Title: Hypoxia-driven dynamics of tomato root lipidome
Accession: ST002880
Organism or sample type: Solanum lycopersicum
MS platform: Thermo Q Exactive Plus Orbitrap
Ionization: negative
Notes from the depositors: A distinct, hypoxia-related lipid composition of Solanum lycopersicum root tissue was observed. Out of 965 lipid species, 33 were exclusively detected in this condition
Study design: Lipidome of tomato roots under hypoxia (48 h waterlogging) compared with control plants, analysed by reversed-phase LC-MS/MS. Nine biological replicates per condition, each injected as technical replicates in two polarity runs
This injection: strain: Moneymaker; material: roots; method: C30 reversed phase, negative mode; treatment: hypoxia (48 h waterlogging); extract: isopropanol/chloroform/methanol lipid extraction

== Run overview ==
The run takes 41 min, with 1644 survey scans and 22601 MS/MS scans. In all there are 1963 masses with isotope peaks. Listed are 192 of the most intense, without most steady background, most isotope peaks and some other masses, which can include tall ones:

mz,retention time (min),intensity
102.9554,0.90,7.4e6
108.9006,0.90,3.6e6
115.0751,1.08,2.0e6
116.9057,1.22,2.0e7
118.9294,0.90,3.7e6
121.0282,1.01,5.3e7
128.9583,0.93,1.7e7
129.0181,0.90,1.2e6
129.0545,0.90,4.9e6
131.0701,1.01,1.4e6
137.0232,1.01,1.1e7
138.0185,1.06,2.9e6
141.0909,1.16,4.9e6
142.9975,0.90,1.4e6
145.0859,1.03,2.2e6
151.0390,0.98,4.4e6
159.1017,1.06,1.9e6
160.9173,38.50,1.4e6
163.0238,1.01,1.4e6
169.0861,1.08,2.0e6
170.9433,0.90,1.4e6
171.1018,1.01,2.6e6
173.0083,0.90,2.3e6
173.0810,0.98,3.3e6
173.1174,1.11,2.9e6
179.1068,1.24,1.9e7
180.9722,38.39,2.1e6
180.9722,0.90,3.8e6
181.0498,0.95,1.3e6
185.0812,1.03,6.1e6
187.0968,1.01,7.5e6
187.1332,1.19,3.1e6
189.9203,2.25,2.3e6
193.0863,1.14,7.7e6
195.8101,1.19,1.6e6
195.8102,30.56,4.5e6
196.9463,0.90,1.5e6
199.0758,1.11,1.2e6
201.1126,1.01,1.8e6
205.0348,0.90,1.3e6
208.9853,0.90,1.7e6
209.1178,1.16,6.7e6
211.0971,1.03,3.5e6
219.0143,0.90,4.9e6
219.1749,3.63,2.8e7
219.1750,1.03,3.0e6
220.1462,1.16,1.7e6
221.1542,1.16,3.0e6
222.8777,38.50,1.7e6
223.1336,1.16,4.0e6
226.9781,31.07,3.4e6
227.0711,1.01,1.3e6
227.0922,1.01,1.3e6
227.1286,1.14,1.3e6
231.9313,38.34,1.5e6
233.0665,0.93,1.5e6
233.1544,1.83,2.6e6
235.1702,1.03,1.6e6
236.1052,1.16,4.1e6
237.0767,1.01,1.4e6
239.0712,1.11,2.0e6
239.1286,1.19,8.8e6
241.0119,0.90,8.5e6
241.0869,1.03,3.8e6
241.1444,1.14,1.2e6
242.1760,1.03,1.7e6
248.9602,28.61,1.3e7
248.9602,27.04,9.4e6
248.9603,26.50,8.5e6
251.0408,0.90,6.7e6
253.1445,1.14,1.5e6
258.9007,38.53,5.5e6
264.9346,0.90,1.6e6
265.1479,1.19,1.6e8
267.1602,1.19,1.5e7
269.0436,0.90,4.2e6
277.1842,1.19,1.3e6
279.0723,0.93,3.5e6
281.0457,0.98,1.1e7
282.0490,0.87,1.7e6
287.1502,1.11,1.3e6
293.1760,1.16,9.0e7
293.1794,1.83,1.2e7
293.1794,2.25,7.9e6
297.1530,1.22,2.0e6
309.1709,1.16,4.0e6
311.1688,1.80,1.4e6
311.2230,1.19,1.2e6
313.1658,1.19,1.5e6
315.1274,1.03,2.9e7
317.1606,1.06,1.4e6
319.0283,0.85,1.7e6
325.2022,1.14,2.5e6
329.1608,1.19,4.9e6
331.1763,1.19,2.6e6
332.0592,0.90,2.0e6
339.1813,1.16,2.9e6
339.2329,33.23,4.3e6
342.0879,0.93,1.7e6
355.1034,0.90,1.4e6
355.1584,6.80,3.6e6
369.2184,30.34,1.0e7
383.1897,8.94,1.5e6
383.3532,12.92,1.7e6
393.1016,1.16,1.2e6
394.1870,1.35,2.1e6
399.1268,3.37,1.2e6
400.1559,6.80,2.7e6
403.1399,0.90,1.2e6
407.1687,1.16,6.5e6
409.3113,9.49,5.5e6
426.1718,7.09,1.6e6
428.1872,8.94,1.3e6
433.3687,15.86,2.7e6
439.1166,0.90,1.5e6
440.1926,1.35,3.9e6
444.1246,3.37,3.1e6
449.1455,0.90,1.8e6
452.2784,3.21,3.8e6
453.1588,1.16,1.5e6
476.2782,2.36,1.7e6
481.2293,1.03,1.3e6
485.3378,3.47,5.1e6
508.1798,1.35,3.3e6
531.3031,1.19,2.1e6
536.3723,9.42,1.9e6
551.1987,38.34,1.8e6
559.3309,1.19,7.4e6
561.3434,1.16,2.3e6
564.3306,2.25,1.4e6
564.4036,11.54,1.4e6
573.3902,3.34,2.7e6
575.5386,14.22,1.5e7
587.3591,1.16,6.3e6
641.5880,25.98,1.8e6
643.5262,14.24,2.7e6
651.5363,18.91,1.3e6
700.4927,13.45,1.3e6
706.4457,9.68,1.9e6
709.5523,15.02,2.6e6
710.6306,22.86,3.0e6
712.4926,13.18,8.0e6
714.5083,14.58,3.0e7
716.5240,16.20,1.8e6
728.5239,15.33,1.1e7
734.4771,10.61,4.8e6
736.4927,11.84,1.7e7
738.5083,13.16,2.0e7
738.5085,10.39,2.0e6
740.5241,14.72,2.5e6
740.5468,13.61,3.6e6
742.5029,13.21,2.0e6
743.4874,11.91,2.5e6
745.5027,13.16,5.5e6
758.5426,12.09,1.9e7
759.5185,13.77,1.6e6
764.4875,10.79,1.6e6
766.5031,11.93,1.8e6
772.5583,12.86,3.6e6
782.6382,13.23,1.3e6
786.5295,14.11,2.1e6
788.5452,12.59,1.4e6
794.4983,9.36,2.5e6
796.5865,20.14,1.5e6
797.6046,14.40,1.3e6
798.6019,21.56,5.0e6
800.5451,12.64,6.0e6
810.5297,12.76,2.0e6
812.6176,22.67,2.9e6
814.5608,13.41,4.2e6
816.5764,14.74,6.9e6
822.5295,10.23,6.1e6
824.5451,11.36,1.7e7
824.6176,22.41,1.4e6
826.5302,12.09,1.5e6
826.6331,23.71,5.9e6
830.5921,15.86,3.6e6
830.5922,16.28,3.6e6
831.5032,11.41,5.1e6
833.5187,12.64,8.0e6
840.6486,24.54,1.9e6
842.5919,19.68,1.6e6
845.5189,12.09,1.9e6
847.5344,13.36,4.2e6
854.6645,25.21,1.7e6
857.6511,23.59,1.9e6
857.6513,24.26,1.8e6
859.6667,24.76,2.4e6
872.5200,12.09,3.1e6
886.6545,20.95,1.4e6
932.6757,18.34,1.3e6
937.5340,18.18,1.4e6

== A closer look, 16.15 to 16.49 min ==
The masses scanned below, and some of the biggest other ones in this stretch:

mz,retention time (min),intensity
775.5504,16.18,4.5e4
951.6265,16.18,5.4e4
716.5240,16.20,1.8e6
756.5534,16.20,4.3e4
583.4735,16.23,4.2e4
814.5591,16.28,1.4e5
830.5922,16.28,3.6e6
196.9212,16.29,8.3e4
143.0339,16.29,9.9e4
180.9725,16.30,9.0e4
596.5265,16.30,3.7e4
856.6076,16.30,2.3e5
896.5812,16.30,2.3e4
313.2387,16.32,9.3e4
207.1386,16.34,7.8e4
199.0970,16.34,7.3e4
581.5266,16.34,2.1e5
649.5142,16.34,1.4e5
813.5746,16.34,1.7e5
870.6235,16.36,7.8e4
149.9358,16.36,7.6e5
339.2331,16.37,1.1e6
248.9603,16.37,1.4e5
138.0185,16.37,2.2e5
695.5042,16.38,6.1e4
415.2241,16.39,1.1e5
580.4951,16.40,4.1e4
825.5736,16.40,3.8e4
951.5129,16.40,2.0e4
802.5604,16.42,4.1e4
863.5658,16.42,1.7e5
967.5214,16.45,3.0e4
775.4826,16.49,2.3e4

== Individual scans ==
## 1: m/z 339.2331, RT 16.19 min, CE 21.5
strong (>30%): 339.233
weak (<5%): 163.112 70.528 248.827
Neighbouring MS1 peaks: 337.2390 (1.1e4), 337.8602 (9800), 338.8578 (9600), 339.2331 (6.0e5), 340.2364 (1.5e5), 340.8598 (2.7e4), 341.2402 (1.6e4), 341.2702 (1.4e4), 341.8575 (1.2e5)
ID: Likely 2,2`-Methylenebis(6-tert-butyl-p-cresol), Cc1cc(Cc2cc(C)cc(C(C)(C)C)c2O)c(O)c(C(C)(C)C)c1 (C23H32O2, [M-H]-).

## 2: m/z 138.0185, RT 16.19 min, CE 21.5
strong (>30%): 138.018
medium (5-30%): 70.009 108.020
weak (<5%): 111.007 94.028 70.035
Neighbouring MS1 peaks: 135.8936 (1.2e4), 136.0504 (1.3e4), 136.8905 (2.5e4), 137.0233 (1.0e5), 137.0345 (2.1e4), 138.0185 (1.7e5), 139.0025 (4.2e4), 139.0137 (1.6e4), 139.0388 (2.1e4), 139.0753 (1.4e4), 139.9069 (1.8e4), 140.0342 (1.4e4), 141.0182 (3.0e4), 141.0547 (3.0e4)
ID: Likely inorganic or metal-containing ion. This scan alone may not settle the call.

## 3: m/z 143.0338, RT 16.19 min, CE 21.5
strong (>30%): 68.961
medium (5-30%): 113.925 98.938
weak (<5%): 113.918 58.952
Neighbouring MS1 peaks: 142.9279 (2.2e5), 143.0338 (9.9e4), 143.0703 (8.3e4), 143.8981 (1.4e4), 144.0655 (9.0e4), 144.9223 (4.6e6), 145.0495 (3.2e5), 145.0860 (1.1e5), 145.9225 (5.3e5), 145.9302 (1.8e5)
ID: Likely inorganic or metal-containing ion. This scan alone may not settle the call. The spectrum may be mixed.

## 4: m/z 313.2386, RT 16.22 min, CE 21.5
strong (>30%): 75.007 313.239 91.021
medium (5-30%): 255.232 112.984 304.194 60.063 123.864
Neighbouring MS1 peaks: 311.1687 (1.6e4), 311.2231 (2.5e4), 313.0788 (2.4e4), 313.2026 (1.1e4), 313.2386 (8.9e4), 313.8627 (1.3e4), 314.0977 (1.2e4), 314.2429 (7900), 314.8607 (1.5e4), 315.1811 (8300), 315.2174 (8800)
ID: Likely formula C18H34O4 ([M-H]-, ion C18H33O4-). Some main peaks are unassigned, so the spectrum may be mixed.

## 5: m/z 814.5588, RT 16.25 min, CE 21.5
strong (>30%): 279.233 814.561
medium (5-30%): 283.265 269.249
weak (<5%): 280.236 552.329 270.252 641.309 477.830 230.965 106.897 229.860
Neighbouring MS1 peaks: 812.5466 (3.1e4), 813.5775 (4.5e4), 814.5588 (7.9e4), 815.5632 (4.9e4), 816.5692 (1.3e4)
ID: Ion formula probably C42H82NNaO10P-. This ion alone may not settle the call.
Assigned peaks: m/z 814.561 C42H82NNaO10P- (precursor); m/z 283.265 C18H35O2-; m/z 279.233 C18H31O2-; m/z 269.249 C17H33O2-

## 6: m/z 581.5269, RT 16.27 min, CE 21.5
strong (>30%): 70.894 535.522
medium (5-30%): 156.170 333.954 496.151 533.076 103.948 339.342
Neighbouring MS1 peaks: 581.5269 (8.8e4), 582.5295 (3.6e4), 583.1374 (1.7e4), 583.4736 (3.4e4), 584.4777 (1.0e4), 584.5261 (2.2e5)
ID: Ion formula probably C35H69N2O4-. Some main peaks are unassigned, so the spectrum may be mixed.

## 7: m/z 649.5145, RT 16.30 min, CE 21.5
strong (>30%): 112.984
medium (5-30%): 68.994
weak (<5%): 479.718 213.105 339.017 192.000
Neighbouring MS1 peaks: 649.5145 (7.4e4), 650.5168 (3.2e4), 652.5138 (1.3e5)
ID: Ion formula probably C36H70N2NaO6-. This ion alone may not settle the call.

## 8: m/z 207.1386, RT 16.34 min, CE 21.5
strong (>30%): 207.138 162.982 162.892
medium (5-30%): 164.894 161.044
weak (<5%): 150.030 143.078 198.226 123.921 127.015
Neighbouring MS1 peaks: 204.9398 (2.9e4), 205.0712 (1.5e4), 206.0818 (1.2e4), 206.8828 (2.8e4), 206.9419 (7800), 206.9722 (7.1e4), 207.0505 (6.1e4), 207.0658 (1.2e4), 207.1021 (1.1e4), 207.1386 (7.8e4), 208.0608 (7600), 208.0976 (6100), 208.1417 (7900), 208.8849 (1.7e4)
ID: Likely inorganic or metal-containing ion. The spectrum may be mixed.

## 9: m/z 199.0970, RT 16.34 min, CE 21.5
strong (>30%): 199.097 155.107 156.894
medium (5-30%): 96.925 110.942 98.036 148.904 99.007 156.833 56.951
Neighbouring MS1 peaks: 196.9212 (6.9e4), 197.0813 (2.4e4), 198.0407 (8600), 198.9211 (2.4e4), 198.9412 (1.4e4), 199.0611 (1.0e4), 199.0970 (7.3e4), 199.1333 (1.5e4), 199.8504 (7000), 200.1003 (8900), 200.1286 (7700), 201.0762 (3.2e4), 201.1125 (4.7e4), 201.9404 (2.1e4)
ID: Mass differences fit CO2 to 155.107.

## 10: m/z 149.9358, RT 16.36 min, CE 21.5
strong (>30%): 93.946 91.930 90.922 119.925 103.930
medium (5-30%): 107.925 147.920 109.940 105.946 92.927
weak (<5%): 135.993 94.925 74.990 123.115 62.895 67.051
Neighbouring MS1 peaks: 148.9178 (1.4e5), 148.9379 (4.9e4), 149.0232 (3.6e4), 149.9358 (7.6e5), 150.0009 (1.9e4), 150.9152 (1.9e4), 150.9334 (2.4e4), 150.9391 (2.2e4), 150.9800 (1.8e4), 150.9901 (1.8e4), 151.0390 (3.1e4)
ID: Likely inorganic or metal-containing ion.

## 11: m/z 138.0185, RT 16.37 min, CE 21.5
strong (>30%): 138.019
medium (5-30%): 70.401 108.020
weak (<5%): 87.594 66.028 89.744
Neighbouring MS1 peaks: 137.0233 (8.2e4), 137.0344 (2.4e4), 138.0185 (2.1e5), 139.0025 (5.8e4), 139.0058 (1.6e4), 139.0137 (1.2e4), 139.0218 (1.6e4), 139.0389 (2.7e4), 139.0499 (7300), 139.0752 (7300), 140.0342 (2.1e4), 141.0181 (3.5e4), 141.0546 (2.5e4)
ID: Likely inorganic or metal-containing ion. This scan alone may not settle the call.

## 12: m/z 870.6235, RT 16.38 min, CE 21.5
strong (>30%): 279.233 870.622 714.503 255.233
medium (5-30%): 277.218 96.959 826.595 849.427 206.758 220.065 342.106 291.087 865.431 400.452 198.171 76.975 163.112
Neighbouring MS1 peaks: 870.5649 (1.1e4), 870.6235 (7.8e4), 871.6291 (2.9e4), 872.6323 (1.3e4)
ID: Tentatively the lipid PS 42:2 (C48H90NO10P, [M-H]-).
Assigned peaks: m/z 870.622 C48H89NO10P- (precursor); m/z 826.595 C46H85NO9P- loss of C2H4O; m/z 291.087 C15H15O6-; m/z 279.233 C18H31O2-; m/z 277.218 C18H29O2-; m/z 255.233 C16H31O2-

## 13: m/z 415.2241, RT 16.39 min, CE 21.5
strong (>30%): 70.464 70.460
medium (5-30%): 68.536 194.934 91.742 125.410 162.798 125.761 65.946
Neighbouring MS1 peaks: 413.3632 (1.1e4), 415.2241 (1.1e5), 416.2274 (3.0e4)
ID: Ion formula probably C23H31N2O5-. This ion alone may not settle the call. Some main peaks are unassigned, so the spectrum may be mixed.

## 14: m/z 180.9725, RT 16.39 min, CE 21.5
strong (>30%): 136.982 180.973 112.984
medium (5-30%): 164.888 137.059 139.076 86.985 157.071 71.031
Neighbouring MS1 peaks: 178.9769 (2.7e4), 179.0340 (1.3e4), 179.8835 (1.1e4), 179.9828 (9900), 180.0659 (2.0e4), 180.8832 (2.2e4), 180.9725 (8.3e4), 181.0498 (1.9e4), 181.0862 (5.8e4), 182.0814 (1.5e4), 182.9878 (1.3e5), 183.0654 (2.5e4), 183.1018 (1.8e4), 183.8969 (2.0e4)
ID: Likely inorganic or metal-containing ion. The spectrum may be mixed.

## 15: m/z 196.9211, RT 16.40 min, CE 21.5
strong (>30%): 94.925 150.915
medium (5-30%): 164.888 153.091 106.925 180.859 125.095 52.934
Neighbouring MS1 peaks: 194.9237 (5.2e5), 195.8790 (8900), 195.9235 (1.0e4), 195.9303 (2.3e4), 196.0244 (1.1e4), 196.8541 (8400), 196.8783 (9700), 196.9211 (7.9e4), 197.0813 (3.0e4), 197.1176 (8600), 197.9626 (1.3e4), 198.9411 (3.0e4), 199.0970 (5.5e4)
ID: Likely inorganic or metal-containing ion.

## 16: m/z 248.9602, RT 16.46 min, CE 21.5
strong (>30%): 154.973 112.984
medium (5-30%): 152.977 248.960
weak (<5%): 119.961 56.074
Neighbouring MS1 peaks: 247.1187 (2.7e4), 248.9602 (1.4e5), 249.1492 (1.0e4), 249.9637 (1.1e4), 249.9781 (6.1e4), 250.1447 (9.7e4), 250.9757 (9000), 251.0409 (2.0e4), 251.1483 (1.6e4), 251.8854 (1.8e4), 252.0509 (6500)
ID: Likely inorganic or metal-containing ion.

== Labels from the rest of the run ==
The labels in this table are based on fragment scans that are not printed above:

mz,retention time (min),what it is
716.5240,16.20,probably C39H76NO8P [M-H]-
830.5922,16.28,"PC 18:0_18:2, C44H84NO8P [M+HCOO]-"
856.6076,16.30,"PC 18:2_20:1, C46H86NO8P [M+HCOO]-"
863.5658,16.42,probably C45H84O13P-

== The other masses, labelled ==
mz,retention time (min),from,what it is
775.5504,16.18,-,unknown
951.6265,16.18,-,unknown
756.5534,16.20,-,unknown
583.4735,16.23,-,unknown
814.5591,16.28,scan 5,tentatively C42H82NNaO10P-
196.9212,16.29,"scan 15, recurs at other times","probably an inorganic or metal-containing ion (perhaps background, or a peak's tail)"
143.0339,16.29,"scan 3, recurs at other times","probably an inorganic or metal-containing ion (perhaps background, or a peak's tail)"
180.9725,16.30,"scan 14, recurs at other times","probably an inorganic or metal-containing ion (perhaps background, or a peak's tail)"
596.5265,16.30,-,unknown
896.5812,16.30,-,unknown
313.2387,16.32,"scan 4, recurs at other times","probably C18H34O4 [M-H]- (the spectrum may be mixed) (perhaps background, or a peak's tail)"
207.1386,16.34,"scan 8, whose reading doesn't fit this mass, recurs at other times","unknown (perhaps background, or a peak's tail)"
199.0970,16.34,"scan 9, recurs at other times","unknown (perhaps background, or a peak's tail)"
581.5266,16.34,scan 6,tentatively C35H69N2O4- (the spectrum may be mixed)
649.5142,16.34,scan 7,tentatively C36H70N2NaO6-
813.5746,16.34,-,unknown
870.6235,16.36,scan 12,"tentatively PS 42:2, C48H90NO10P [M-H]-"
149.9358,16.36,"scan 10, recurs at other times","probably an inorganic or metal-containing ion (perhaps background, or a peak's tail)"
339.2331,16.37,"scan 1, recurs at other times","likely 2,2`-Methylenebis(6-tert-butyl-p-cresol), C23H32O2 [M-H]-, usually a lab contaminant (perhaps background, or a peak's tail)"
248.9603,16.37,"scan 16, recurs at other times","probably an inorganic or metal-containing ion (perhaps background, or a peak's tail)"
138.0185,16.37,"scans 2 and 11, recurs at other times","probably an inorganic or metal-containing ion (perhaps background, or a peak's tail)"
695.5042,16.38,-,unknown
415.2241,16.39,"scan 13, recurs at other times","tentatively C23H31N2O5- (the spectrum may be mixed) (perhaps background, or a peak's tail)"
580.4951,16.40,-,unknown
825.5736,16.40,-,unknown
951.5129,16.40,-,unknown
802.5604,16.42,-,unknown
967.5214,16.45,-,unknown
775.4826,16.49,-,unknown